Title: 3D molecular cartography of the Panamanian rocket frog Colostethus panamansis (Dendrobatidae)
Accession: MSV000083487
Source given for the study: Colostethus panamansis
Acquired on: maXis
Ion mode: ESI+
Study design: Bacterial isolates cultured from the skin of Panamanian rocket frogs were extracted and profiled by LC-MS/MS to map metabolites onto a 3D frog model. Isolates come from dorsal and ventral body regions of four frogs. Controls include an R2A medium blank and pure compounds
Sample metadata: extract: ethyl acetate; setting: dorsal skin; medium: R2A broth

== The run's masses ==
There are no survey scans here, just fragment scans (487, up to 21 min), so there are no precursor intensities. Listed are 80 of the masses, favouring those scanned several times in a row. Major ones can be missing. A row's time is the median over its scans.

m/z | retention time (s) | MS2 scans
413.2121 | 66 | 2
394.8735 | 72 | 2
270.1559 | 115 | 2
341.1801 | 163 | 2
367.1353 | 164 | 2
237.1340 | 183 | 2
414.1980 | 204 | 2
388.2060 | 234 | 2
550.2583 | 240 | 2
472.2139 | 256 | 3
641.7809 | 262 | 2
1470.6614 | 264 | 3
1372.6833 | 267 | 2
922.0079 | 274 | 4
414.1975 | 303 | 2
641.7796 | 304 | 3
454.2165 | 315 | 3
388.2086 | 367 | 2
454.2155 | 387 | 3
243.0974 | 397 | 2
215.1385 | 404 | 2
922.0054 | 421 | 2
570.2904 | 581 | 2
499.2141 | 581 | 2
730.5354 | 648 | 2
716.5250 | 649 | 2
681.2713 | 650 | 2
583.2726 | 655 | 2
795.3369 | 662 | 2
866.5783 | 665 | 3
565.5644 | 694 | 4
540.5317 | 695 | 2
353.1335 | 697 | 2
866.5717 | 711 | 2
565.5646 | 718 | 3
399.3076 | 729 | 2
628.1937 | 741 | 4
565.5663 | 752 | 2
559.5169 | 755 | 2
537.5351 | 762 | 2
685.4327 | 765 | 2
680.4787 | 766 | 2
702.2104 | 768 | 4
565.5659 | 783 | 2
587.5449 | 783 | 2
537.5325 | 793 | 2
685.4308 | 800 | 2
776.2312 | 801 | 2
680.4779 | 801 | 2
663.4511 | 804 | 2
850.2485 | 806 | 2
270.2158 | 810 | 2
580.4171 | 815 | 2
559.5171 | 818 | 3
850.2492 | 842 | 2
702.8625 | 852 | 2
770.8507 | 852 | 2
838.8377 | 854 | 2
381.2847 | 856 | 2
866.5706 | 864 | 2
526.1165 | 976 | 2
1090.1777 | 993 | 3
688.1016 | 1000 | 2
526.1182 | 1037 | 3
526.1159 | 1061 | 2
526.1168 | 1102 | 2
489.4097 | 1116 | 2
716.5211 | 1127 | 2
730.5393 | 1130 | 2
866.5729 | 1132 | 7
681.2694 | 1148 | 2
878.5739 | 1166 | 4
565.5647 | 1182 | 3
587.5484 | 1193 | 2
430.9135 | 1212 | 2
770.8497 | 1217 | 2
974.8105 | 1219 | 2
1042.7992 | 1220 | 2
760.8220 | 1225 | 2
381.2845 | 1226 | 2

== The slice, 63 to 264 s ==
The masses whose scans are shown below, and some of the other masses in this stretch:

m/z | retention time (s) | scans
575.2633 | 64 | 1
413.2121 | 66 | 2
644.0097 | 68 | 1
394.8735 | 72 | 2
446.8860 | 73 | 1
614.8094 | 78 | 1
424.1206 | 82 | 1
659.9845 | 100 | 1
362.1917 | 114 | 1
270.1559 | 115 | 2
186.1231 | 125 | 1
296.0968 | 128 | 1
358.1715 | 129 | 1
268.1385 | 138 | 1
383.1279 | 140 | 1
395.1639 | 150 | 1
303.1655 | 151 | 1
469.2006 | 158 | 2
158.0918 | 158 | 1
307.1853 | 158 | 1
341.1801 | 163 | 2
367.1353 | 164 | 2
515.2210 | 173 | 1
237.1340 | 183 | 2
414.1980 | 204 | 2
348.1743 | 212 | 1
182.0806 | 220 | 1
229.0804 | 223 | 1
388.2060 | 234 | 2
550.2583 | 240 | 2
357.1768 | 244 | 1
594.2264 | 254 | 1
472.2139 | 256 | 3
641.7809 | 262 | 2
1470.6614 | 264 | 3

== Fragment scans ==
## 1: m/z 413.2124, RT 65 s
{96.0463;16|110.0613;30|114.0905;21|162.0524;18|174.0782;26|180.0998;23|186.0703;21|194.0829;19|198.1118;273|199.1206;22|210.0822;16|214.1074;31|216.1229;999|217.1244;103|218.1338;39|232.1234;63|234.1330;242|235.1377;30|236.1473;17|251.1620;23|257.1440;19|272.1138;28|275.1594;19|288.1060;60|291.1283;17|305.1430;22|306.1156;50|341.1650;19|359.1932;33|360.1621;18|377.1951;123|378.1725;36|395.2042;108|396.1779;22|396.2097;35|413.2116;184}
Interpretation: Ion C16H33N2O10+, likely [M+H]+ of C16H32N2O10; structure open. Estimated probability 0.92. Class: Organooxygen compounds.
Annotated peaks: 198.1118: C10H16NO3+; 216.1229: C10H18NO4+; 234.1330: C10H20NO5+; 377.1951: C16H29N2O8+ (loss of 2 H2O); 395.2042: C16H31N2O9+ (loss of H2O); 413.2116: C16H33N2O10+ (precursor)
Structure candidates for C16H32N2O10 [M+H]+, most likely first: O=C(CNCCCCNCC(=O)C(O)C(O)C(O)CO)C(O)C(O)C(O)CO (in silico) (0.06); OC1COC(O)(CNCCCCNCC2(O)OCC(O)C(O)C2O)C(O)C1O (in silico) (0.05); other (0.89)

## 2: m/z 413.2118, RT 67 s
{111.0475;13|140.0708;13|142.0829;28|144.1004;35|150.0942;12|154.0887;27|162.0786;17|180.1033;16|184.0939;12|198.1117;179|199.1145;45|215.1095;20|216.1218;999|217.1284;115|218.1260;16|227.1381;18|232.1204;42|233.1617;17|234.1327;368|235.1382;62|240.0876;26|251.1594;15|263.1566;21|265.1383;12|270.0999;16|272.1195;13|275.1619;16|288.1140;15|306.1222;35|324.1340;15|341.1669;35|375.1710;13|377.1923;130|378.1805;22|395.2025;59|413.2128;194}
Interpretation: Ion C16H33N2O10+, likely [M+H]+ of C16H32N2O10; structure open. Estimated probability 0.93. Class: Organooxygen compounds.
Annotated peaks: 198.1117: C10H16NO3+; 216.1218: C10H18NO4+; 234.1327: C10H20NO5+; 377.1923: C16H29N2O8+ (loss of 2 H2O); 395.2025: C16H31N2O9+ (loss of H2O); 413.2128: C16H33N2O10+ (precursor)
Structure candidates for C16H32N2O10 [M+H]+, most likely first: O=C(CNCCCCNCC(=O)C(O)C(O)C(O)CO)C(O)C(O)C(O)CO (in silico) (0.06); OC1COC(O)(CNCCCCNCC2(O)OCC(O)C(O)C2O)C(O)C1O (in silico) (0.05); other (0.89)

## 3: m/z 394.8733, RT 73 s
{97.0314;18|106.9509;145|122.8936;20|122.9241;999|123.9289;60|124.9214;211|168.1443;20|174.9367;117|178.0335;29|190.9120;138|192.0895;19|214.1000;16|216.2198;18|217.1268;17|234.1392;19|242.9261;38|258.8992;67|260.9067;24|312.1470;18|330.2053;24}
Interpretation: Likely inorganic or metal-containing ion. Estimated probability 0.80.

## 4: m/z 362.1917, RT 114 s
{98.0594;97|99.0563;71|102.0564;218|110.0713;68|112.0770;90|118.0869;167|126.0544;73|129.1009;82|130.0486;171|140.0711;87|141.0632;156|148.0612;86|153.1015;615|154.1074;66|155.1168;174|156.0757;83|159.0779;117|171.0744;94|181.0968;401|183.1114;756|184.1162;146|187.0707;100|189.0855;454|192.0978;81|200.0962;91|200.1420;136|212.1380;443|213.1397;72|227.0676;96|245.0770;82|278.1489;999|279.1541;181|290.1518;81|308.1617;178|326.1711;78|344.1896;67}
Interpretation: Mass differences fit 3 H2O to 308.1617. Small ions: 118.0869 C5H12NO2+, 102.0564 C4H8NO2+, 99.0563 C4H7N2O+. Tentative formulas, best first: C15H28N3O7+, score 0.16.

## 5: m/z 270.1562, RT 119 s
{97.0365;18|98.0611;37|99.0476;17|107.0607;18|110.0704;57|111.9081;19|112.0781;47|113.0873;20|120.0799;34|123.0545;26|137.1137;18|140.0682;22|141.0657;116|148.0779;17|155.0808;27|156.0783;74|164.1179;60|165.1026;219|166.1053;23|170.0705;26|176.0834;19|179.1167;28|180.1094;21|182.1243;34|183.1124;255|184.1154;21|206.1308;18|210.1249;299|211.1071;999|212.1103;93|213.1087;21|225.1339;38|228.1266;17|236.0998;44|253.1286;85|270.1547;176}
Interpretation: Ion C11H20N5O3+, likely [M+H]+ of C11H19N5O3; structure open. Estimated probability 0.70.
Annotated peaks: 110.0704: C5H8N3+; 141.0657: C6H9N2O2+; 164.1179: C9H14N3+; 165.1026: C9H13N2O+; 183.1124: C9H15N2O2+ (loss of C2H5N3O); 210.1249: C10H16N3O2+ (loss of CH4N2O); 211.1071: C10H15N2O3+ (loss of CH5N3); 253.1286: C11H17N4O3+ (loss of NH3); 270.1547: C11H20N5O3+ (precursor)

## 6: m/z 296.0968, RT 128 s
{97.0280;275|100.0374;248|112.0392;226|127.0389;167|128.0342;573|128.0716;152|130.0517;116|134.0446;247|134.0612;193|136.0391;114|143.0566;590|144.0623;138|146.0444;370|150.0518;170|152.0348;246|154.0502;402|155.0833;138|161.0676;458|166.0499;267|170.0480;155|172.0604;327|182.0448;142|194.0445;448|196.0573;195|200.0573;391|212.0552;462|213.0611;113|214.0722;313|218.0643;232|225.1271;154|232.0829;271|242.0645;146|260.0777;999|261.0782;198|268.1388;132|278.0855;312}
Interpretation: Ion C10H18NO9+, likely [M+H]+ of C10H17NO9; structure open. Estimated probability 0.97. Class: Carboxylic acids and derivatives.
Annotated peaks: 97.0280: C5H5O2+; 112.0392: C5H6NO2+; 127.0389: C6H7O3+; 128.0342: C5H6NO3+; 128.0716: C6H10NO2+; 130.0517: C5H8NO3+; 134.0446: C4H8NO4+; 134.0612: C8H8NO+; 136.0391: C7H6NO2+; 146.0444: C5H8NO4+; 152.0348: C7H6NO3+; 154.0502: C7H8NO3+; 166.0499: C8H8NO3+; 172.0604: C7H10NO4+; 182.0448: C8H8NO4+; 194.0445: C9H8NO4+; 200.0573: C8H10NO5+; 212.0552: C9H10NO5+; 214.0722: C9H12NO5+; 218.0643: C8H12NO6+ (loss of C2H6O3); 232.0829: C9H14NO6+ (loss of CH2O2 + H2O); 242.0645: C10H12NO6+ (loss of 3 H2O); 260.0777: C10H14NO7+ (loss of 2 H2O); 278.0855: C10H16NO8+ (loss of H2O)
Structure candidates for C10H17NO9 [M+H]+, most likely first: O=C(O)CC(NCC(=O)C(O)C(O)C(O)CO)C(=O)O (0.18); other (0.82)

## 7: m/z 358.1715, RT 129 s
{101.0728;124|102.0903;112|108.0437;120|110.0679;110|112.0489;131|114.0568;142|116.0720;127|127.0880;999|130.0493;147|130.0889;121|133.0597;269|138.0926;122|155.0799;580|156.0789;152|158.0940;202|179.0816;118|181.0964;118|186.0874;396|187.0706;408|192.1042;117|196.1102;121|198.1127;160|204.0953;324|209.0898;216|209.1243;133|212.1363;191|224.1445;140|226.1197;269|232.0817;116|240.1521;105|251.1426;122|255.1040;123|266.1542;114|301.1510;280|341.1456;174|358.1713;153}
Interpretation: Mass differences fit NH3 to 341.1456. Small ions: 116.0720 C5H10NO2+, 114.0568 C5H8NO2+, 112.0489 C4H6N3O+, 101.0728 C4H9N2O+.

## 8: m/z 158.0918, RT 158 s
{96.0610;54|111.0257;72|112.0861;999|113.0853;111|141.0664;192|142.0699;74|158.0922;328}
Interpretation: Ion C6H12N3O2+, likely [M+H]+ of C6H11N3O2; structure open. Estimated probability 0.93. Class: Carboxylic acids and derivatives.
Annotated peaks: 112.0861: C5H10N3+ (loss of CH2O2); 141.0664: C6H9N2O2+ (loss of NH3); 158.0922: C6H12N3O2+ (precursor)
Structure candidates for C6H11N3O2 [M+H]+, most likely first: 2-amino-5-(cyanoamino)pentanoic acid, N#CNCCCC(N)C(=O)O (0.44); 2-amino-3-(2,3-dihydro-1H-imidazol-4-yl)propanoic acid, NC(CC1=CNCN1)C(=O)O (0.08); other (0.48)

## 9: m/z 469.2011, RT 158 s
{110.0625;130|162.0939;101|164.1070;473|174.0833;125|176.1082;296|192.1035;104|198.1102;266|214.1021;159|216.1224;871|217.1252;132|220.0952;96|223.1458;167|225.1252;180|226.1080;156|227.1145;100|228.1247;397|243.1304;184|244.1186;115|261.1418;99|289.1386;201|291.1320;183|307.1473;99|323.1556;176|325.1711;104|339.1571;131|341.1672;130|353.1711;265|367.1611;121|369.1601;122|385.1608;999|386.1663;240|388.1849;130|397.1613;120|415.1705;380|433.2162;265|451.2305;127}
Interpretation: Mass differences fit 3 H2O to 415.1705, C6H12O6 to 289.1386.

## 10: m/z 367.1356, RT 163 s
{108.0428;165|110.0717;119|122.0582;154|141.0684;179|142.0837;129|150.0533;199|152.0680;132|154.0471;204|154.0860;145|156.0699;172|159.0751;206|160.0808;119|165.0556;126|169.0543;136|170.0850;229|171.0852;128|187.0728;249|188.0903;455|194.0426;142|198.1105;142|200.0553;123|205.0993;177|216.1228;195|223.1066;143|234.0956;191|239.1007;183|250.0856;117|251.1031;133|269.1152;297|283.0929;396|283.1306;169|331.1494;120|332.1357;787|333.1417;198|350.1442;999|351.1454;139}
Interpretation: Mass differences fit C6H12O6 to 187.0728.

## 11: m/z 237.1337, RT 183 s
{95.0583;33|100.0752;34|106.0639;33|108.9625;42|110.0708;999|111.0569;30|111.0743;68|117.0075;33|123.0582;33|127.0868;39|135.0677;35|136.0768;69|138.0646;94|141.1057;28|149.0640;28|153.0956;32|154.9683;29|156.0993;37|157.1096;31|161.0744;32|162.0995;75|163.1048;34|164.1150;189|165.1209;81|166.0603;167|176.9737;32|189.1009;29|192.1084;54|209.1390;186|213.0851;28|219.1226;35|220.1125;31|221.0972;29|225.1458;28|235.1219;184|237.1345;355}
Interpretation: Tentative composition C11H17N4O2+. Estimated probability 0.60. Class: Carboxylic acids and derivatives.
Annotated peaks: 110.0708: C5H8N3+; 136.0768: C8H10NO+; 138.0646: C6H8N3O+ (loss of C5H9NO); 166.0603: C7H8N3O2+ (loss of C4H9N); 209.1390: C10H17N4O+ (loss of CO); 237.1345: C11H17N4O2+ (precursor)

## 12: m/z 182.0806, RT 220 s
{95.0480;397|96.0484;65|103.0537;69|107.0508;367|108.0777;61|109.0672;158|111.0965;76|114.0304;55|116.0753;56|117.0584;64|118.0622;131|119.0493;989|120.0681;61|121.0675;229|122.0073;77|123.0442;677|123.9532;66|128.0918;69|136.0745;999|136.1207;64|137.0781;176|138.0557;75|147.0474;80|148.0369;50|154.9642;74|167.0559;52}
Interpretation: Formula C9H11NO3, ion [M+H]+. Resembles Tyrosine (NC(Cc1ccc(O)cc1)C(=O)O) but not peak for peak; possibly an isomer. Could also be o-Tyrosine (NC(Cc1ccccc1O)C(=O)O). Class: Organic acids and derivatives > Carboxylic acids and derivatives.
Annotated peaks: 95.0480: C6H7O+ (loss of C3H5NO2); 103.0537: C8H7+ (loss of CH5NO3); 119.0493: C8H7O+ (loss of CH5NO2); 123.0442: C7H7O2+ (loss of C2H5NO); 136.0745: C8H10NO+ (loss of CH2O2)

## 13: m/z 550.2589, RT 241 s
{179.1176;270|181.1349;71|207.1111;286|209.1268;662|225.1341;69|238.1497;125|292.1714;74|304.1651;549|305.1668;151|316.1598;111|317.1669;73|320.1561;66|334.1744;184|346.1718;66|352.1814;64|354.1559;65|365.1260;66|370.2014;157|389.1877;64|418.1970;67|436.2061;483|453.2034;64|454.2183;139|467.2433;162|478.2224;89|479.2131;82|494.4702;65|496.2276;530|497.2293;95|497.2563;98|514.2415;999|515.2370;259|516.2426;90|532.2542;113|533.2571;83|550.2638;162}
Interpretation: Mass differences fit 2 H2O to 514.2415, 3 H2O to 496.2276.

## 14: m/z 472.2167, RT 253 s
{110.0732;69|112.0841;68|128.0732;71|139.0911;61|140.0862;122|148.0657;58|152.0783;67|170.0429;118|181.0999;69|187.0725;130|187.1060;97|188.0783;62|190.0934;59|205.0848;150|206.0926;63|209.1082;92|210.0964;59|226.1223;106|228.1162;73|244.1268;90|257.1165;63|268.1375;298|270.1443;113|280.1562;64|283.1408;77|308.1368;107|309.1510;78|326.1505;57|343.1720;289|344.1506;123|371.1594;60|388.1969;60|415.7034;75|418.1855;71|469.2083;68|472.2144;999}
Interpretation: Mass differences fit 3 H2O to 418.1855, C5H7NO3 to 343.1720.

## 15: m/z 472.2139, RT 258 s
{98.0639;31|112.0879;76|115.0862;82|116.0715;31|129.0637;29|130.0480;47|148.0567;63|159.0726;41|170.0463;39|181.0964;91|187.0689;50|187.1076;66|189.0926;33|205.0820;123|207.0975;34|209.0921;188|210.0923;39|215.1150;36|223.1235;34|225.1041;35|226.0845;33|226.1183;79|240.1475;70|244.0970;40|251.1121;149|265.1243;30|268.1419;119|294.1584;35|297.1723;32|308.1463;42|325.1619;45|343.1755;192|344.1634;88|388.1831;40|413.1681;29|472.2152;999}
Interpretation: Small ions: 116.0715 C5H10NO2+, 115.0862 C5H11N2O+.

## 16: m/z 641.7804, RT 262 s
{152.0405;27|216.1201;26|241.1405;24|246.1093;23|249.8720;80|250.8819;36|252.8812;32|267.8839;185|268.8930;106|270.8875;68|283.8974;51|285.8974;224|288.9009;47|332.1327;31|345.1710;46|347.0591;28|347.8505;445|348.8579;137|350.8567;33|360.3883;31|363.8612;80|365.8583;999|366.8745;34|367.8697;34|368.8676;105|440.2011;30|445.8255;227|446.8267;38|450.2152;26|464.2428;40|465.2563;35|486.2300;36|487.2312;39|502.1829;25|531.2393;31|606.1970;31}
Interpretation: Likely inorganic or metal-containing ion. Estimated probability 0.80.

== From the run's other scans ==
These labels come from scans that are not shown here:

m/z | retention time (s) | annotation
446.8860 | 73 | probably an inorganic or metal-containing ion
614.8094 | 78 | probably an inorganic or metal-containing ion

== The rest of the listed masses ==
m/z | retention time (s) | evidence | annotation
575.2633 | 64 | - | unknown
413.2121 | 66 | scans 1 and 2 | probably C16H32N2O10 [M+H]+
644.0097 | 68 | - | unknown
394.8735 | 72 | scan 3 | probably an inorganic or metal-containing ion
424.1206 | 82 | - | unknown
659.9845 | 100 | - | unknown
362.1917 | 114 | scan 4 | unknown
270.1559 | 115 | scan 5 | probably C11H19N5O3 [M+H]+
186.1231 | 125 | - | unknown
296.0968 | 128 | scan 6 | probably C10H17NO9 [M+H]+
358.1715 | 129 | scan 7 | unknown
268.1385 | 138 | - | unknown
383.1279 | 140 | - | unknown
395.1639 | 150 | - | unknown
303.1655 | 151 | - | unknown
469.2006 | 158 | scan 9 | unknown
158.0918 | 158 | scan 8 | probably C6H11N3O2 [M+H]+
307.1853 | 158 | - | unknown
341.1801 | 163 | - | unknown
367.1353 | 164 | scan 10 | unknown
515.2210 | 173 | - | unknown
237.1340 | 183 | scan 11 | tentatively C11H17N4O2+
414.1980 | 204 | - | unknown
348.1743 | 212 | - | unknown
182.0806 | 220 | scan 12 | tentatively Tyrosine or an isomer, C9H11NO3 [M+H]+
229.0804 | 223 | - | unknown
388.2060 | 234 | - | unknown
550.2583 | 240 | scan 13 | unknown
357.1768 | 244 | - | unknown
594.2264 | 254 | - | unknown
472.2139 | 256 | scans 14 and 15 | unknown
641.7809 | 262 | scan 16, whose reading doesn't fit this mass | unknown
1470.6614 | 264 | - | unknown